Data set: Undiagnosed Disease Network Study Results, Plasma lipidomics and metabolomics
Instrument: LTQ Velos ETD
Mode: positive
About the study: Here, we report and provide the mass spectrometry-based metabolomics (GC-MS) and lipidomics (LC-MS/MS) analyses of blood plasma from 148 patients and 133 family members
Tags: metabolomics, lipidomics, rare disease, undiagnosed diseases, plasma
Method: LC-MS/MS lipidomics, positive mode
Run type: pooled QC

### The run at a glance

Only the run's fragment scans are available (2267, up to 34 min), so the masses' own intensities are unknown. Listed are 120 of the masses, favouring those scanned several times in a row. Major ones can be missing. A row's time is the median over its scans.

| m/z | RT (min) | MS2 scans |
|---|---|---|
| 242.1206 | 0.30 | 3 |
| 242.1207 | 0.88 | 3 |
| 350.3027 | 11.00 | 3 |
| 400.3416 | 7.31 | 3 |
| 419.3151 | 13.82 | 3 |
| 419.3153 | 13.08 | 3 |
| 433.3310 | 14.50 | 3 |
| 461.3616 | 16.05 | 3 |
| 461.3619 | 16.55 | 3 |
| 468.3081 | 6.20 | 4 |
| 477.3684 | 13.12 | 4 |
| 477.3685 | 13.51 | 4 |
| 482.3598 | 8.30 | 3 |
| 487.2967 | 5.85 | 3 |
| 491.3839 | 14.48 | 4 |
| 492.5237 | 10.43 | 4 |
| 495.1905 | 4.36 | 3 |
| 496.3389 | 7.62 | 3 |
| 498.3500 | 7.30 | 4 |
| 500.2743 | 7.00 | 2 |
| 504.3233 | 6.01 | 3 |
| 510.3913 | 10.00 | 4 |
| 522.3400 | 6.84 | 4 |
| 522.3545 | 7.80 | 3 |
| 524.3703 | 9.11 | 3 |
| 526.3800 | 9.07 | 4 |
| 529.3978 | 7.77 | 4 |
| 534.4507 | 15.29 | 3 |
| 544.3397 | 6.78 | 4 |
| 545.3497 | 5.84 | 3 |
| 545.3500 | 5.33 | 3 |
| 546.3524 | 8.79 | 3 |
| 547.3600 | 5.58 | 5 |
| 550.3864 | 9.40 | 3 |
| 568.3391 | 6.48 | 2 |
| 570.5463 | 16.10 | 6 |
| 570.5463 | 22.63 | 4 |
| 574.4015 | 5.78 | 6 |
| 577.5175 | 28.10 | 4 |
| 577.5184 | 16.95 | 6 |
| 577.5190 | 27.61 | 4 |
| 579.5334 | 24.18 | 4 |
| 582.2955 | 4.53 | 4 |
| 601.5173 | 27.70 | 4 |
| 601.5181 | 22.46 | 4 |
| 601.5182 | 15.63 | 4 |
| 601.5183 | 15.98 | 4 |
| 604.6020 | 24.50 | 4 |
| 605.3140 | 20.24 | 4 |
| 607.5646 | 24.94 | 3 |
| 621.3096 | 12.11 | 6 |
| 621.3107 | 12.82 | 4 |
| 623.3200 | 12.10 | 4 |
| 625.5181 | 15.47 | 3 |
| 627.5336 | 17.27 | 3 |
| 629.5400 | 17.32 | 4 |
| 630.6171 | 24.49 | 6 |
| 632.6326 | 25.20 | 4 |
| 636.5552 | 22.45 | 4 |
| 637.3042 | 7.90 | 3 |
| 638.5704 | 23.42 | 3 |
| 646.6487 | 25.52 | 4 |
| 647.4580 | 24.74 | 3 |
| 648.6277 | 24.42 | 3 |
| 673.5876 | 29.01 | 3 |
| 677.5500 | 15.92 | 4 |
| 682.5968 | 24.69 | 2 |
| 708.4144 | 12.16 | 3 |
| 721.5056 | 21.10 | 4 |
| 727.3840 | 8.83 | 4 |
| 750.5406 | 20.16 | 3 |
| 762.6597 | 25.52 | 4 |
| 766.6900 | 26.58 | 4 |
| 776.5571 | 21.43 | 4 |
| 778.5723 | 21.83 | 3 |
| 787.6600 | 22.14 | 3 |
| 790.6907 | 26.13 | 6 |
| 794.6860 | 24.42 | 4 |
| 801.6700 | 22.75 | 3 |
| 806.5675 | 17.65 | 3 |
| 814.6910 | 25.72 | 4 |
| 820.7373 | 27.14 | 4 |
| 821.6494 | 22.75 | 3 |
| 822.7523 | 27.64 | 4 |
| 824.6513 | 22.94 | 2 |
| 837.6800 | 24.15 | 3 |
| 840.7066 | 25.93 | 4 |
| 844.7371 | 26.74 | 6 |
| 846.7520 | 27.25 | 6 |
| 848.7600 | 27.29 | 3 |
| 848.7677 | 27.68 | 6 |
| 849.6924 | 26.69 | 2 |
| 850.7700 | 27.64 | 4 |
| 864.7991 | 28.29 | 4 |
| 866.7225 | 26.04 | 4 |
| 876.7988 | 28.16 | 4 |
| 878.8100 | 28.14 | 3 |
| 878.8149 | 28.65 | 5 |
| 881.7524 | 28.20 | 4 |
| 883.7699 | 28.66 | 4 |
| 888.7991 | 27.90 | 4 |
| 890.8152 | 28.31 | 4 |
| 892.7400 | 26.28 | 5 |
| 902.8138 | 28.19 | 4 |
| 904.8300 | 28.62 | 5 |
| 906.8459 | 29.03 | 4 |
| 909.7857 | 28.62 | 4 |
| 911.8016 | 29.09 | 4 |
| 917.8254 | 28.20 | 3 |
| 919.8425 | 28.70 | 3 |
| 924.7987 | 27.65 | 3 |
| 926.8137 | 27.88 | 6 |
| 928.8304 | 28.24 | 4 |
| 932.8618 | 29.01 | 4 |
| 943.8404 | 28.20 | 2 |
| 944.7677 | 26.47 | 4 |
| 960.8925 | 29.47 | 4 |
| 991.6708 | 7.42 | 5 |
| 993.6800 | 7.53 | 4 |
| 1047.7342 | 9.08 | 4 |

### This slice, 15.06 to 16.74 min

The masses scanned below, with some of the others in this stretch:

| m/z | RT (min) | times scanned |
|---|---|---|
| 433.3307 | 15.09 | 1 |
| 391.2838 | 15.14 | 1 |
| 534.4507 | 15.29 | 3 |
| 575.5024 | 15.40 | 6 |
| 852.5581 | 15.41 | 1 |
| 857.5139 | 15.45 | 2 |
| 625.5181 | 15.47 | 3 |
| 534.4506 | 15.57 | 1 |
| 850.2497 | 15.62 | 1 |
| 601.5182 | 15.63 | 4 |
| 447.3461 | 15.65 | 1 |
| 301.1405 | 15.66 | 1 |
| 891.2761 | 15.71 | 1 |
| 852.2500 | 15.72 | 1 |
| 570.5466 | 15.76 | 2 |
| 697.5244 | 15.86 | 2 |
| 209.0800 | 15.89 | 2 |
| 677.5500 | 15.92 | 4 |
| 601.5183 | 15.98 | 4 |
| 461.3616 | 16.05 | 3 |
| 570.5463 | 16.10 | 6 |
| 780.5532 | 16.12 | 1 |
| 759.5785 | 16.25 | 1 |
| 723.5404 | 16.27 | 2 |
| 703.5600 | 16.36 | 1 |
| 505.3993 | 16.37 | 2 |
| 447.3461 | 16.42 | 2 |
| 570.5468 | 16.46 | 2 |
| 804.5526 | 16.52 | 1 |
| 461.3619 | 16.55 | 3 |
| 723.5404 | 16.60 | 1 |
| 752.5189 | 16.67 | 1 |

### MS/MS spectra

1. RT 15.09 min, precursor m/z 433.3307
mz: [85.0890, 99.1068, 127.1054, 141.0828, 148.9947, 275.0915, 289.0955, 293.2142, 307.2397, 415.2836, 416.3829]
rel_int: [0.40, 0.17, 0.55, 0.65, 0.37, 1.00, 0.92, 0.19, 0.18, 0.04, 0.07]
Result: Tentative composition C27H45O4+. This scan alone may not settle the call. Some main peaks are unassigned, so the spectrum may be mixed.

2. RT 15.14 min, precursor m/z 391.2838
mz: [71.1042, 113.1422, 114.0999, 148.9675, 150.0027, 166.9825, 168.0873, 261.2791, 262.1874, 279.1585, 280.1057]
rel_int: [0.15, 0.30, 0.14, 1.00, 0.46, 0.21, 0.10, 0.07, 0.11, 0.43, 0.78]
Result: Tentative composition C24H39O4+. This scan alone may not settle the call. Some main peaks are unassigned, so the spectrum may be mixed.

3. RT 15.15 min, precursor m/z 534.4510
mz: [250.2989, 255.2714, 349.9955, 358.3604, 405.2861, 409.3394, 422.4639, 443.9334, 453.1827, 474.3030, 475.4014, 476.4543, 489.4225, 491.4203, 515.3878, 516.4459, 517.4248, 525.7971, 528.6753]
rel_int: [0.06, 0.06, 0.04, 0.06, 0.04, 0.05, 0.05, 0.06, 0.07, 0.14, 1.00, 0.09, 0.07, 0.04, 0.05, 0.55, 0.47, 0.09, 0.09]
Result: Ion formula C33H60NO4+; adduct and structure open. Estimated probability 0.97.
Peaks:
475.4014: C30H53NO3+•
517.4248: C33H57O4+ (NH3 lost)

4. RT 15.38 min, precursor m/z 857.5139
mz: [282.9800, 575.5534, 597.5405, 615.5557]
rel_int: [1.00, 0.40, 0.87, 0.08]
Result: Tentative composition C43H79NaO13P+. This scan alone may not settle the call.

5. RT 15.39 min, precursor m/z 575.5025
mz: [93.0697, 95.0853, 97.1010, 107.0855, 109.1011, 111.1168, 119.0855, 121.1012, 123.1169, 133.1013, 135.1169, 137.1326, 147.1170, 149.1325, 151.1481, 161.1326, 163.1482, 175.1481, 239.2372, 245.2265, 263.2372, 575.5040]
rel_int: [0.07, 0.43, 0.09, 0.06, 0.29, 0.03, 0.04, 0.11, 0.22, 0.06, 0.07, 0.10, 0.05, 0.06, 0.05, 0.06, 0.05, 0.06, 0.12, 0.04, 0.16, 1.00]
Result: Ion formula C37H67O4+; adduct and structure open. Estimated probability 0.99. Likely class: Glycerolipids.
Peaks:
93.0697: C7H9+
95.0853: C7H11+
97.1010: C7H13+
107.0855: C8H11+
109.1011: C8H13+
111.1168: C8H15+
119.0855: C9H11+
121.1012: C9H13+
123.1169: C9H15+
133.1013: C10H13+
135.1169: C10H15+
137.1326: C10H17+
147.1170: C11H15+
149.1325: C11H17+
151.1481: C11H19+
161.1326: C12H17+
163.1482: C12H19+
175.1481: C13H19+
239.2372: C16H31O+
245.2265: C18H29+
263.2372: C18H31O+
575.5040: C37H67O4+ (precursor)

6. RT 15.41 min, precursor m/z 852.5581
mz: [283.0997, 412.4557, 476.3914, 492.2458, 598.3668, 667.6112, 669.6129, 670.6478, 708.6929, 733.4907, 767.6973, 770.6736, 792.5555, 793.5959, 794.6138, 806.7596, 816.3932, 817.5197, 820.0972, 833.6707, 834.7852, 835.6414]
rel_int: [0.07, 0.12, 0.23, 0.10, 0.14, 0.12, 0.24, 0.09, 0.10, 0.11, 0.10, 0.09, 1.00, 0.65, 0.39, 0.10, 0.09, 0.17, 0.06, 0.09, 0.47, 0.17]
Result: Tentative composition C43H83NO13P+.

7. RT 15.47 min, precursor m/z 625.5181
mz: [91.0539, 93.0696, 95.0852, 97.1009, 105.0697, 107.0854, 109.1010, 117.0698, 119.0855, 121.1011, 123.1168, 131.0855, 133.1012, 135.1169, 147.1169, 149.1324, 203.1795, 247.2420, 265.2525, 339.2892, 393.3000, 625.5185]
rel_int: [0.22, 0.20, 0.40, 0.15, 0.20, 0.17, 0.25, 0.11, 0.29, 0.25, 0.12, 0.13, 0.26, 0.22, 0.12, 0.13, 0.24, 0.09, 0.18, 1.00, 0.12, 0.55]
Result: C41H69O4+; most likely C41H70O5 as [M+H-H2O]+. No structure assigned. Estimated probability 0.98. Likely class: Glycerolipids.
Peaks:
91.0539: C7H7+
93.0696: C7H9+
95.0852: C7H11+
97.1009: C7H13+
105.0697: C8H9+
107.0854: C8H11+
109.1010: C8H13+
117.0698: C9H9+
119.0855: C9H11+
121.1011: C9H13+
123.1168: C9H15+
131.0855: C10H11+
133.1012: C10H13+
135.1169: C10H15+
147.1169: C11H15+
149.1324: C11H17+
203.1795: C15H23+
247.2420: C18H31+
265.2525: C18H33O+
339.2892: C21H39O3+
393.3000: C24H41O4+
625.5185: C41H69O4+ (precursor)

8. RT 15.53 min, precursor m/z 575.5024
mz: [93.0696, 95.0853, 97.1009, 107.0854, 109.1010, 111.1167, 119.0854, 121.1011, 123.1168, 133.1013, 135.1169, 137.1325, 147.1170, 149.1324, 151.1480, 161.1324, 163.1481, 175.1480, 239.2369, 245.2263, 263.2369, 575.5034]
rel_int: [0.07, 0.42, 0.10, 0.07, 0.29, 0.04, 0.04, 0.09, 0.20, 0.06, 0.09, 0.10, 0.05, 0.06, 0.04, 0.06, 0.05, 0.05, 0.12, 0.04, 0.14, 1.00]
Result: Ion formula C37H67O4+; adduct and structure open. Estimated probability 0.99. Likely class: Glycerolipids.
Peaks:
93.0696: C7H9+
95.0853: C7H11+
97.1009: C7H13+
107.0854: C8H11+
109.1010: C8H13+
111.1167: C8H15+
119.0854: C9H11+
121.1011: C9H13+
123.1168: C9H15+
133.1013: C10H13+
135.1169: C10H15+
137.1325: C10H17+
147.1170: C11H15+
149.1324: C11H17+
151.1480: C11H19+
161.1324: C12H17+
163.1481: C12H19+
175.1480: C13H19+
239.2369: C16H31O+
245.2263: C18H29+
263.2369: C18H31O+
575.5034: C37H67O4+ (precursor)

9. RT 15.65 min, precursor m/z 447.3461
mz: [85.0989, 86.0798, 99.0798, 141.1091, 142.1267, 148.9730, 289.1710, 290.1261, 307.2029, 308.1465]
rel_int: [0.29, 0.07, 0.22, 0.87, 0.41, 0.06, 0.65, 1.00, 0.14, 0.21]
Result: Tentative composition C28H47O4+. Some main peaks are unassigned, so the spectrum may be mixed.

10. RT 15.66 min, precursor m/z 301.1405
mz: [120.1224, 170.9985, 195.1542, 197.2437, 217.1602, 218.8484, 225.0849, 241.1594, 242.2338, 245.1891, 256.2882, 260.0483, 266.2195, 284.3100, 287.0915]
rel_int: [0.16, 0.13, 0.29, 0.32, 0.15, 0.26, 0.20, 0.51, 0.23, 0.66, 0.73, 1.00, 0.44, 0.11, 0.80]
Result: Tentative composition C16H22NaO4+. This scan alone may not settle the call.

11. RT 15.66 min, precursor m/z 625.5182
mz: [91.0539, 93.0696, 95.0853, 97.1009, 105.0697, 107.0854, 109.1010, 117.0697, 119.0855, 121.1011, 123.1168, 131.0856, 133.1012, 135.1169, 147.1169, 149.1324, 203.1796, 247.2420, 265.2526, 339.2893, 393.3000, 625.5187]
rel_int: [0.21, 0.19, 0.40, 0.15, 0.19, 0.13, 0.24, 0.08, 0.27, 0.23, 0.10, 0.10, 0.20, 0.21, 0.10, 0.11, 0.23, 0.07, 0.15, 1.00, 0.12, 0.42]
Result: C41H69O4+; most likely C41H70O5 as [M+H-H2O]+. No structure assigned. Estimated probability 0.98.
Peaks:
91.0539: C7H7+
93.0696: C7H9+
95.0853: C7H11+
97.1009: C7H13+
105.0697: C8H9+
107.0854: C8H11+
109.1010: C8H13+
117.0697: C9H9+
119.0855: C9H11+
121.1011: C9H13+
123.1168: C9H15+
131.0856: C10H11+
133.1012: C10H13+
135.1169: C10H15+
147.1169: C11H15+
149.1324: C11H17+
203.1796: C15H23+
247.2420: C18H31+
265.2526: C18H33O+
339.2893: C21H39O3+
393.3000: C24H41O4+
625.5187: C41H69O4+ (precursor)

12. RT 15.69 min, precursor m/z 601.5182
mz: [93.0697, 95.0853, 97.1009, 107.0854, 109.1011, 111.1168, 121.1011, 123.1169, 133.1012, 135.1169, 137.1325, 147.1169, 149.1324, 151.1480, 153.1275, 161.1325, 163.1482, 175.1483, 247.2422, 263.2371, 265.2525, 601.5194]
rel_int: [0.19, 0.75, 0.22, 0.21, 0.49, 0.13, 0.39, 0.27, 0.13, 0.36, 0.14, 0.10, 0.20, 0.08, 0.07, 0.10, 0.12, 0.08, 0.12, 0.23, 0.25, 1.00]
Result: C39H69O4+; most likely C39H70O5 as [M+H-H2O]+. No structure assigned. Estimated probability 0.84.
Peaks:
93.0697: C7H9+
95.0853: C7H11+
97.1009: C7H13+
107.0854: C8H11+
109.1011: C8H13+
111.1168: C8H15+
121.1011: C9H13+
123.1169: C9H15+
133.1012: C10H13+
135.1169: C10H15+
137.1325: C10H17+
147.1169: C11H15+
149.1324: C11H17+
151.1480: C11H19+
153.1275: C10H17O+
161.1325: C12H17+
163.1482: C12H19+
175.1483: C13H19+
247.2422: C18H31+
263.2371: C18H31O+
265.2525: C18H33O+
601.5194: C39H69O4+ (precursor)

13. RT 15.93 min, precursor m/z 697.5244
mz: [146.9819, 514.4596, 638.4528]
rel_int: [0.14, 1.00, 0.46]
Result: Lipid SM 32:1;O2 (C37H75N2O6P, [M+Na]+); chains and positions are not fixed. Estimated probability 0.97.
Peaks:
146.9819: C2H5NaO4P+
638.4528: C34H66NNaO6P+ (C3H9N lost)

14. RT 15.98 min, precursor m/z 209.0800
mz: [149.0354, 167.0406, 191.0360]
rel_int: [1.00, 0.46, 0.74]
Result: Probably not a sample metabolite as such: calcium adduct ion, CaC5H17N2O4+. Estimated probability 0.72.

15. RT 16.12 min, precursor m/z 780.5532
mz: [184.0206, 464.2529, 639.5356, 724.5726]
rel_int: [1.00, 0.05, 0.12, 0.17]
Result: Tentative composition C44H79NO8P+.

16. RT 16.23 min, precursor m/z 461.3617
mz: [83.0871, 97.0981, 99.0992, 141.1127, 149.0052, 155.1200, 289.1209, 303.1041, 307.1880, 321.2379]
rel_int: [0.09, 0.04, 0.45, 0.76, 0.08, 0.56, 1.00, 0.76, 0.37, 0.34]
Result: Tentative composition C29H49O4+. This scan alone may not settle the call. Some main peaks are unassigned, so the spectrum may be mixed.

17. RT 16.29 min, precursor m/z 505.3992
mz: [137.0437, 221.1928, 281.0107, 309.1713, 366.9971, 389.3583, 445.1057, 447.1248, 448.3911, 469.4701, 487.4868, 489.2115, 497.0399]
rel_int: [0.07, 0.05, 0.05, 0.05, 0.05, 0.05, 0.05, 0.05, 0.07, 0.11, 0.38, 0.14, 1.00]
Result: Tentative composition C30H53N2O4+. This scan alone may not settle the call. Some main peaks are unassigned, so the spectrum may be mixed.

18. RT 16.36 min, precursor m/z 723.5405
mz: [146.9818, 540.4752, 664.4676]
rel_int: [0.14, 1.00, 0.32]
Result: A weak lead: SM 34:2;O2, C39H77N2O6P, [M+Na]+. Estimated probability 0.54.
Peaks:
146.9818: C2H5NaO4P+
664.4676: C36H68NNaO6P+ (C3H9N lost)

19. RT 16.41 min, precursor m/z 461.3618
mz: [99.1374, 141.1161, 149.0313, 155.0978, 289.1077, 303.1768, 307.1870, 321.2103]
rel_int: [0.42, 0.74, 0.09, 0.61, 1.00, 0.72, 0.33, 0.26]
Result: Ion formula C29H49O4+; adduct and structure open. This scan alone may not settle the call. Some main peaks are unassigned, so the spectrum may be mixed.

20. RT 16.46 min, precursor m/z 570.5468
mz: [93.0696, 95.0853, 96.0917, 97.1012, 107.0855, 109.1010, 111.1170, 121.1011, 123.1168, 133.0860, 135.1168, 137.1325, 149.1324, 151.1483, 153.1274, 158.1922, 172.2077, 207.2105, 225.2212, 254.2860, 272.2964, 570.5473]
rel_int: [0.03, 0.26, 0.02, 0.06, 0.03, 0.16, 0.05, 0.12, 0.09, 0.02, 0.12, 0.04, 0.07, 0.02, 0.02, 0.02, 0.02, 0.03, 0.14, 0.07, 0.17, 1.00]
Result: By mass alone: 153.1274 C10H17O+, 151.1483 C11H19+, 149.1324 C11H17+, 137.1325 C10H17+, 135.1168 C10H15+, 133.0860 C6H13O3+, 123.1168 C9H15+, 121.1011 C9H13+, 111.1170 C8H15+, 109.1010 C8H13+, 107.0855 C8H11+, 97.1012 C7H13+, 95.0853 C7H11+, 93.0696 C7H9+.

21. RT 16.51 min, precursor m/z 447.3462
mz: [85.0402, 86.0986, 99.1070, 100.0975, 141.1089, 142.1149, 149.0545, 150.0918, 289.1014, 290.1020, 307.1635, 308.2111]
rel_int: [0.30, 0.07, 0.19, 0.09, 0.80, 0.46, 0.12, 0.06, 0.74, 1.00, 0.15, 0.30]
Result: Tentative composition C28H47O4+. This scan alone may not settle the call. Some main peaks are unassigned, so the spectrum may be mixed.

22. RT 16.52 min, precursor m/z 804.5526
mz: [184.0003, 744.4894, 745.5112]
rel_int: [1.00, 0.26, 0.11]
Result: C46H79NO8P+; most likely C46H78NO8P as [M+H]+. No structure assigned. Estimated probability 0.79. Likely class: Glycerophospholipids. This scan alone may not settle the call.
Peaks:
184.0003: C3H7NO6P+

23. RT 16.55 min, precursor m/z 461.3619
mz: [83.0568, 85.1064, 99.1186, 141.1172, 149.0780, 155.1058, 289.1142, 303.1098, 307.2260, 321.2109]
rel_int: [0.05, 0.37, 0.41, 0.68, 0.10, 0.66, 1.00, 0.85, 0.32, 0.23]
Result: Ion formula C29H49O4+; adduct and structure open. This scan alone may not settle the call. Some main peaks are unassigned, so the spectrum may be mixed.

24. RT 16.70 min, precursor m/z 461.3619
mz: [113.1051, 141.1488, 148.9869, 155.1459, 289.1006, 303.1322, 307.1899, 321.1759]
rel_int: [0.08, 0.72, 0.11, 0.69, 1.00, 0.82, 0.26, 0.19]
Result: Ion formula C29H49O4+; adduct and structure open. This scan alone may not settle the call. Some main peaks are unassigned, so the spectrum may be mixed.

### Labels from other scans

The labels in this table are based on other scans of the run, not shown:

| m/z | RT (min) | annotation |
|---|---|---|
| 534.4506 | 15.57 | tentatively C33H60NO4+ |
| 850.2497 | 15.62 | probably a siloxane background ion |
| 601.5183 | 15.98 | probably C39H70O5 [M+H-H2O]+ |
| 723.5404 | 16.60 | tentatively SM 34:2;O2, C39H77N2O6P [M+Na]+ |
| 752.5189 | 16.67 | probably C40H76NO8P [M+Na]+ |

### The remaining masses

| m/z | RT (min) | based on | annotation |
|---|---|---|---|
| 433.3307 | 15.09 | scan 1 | tentatively C27H45O4+ (the spectrum may be mixed) |
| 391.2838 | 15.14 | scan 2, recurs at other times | tentatively C24H39O4+ (the spectrum may be mixed) (perhaps background, or a peak's tail) |
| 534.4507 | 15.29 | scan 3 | C33H60NO4+ |
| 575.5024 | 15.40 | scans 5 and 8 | C37H67O4+ |
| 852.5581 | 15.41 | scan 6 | tentatively C43H83NO13P+ |
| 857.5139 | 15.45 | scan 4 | tentatively C43H79NaO13P+ |
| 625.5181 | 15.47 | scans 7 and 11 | probably C41H70O5 [M+H-H2O]+ |
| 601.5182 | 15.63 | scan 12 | probably C39H70O5 [M+H-H2O]+ |
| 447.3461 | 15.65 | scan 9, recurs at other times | tentatively C28H47O4+ (the spectrum may be mixed) (perhaps background, or a peak's tail) |
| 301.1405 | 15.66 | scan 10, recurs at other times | tentatively C16H22NaO4+ (perhaps background, or a peak's tail) |
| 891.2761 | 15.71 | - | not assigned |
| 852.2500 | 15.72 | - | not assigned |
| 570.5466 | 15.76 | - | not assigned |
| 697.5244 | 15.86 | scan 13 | SM 32:1;O2, C37H75N2O6P [M+Na]+ |
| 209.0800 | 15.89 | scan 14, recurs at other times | probably a calcium adduct ion (perhaps background, or a peak's tail) |
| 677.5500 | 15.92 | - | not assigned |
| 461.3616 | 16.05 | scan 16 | tentatively C29H49O4+ (the spectrum may be mixed) |
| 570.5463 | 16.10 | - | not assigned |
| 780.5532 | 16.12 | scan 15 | tentatively C44H79NO8P+ |
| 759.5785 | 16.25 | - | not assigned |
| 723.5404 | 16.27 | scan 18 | tentatively SM 34:2;O2, C39H77N2O6P [M+Na]+ |
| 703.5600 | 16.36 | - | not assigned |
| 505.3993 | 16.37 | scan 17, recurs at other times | tentatively C30H53N2O4+ (the spectrum may be mixed) (perhaps background, or a peak's tail) |
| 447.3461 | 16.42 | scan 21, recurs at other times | tentatively C28H47O4+ (the spectrum may be mixed) (perhaps background, or a peak's tail) |
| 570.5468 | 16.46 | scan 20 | not assigned |
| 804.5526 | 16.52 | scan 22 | probably C46H78NO8P [M+H]+ |
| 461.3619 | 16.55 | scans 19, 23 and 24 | probably C29H49O4+ (the spectrum may be mixed) |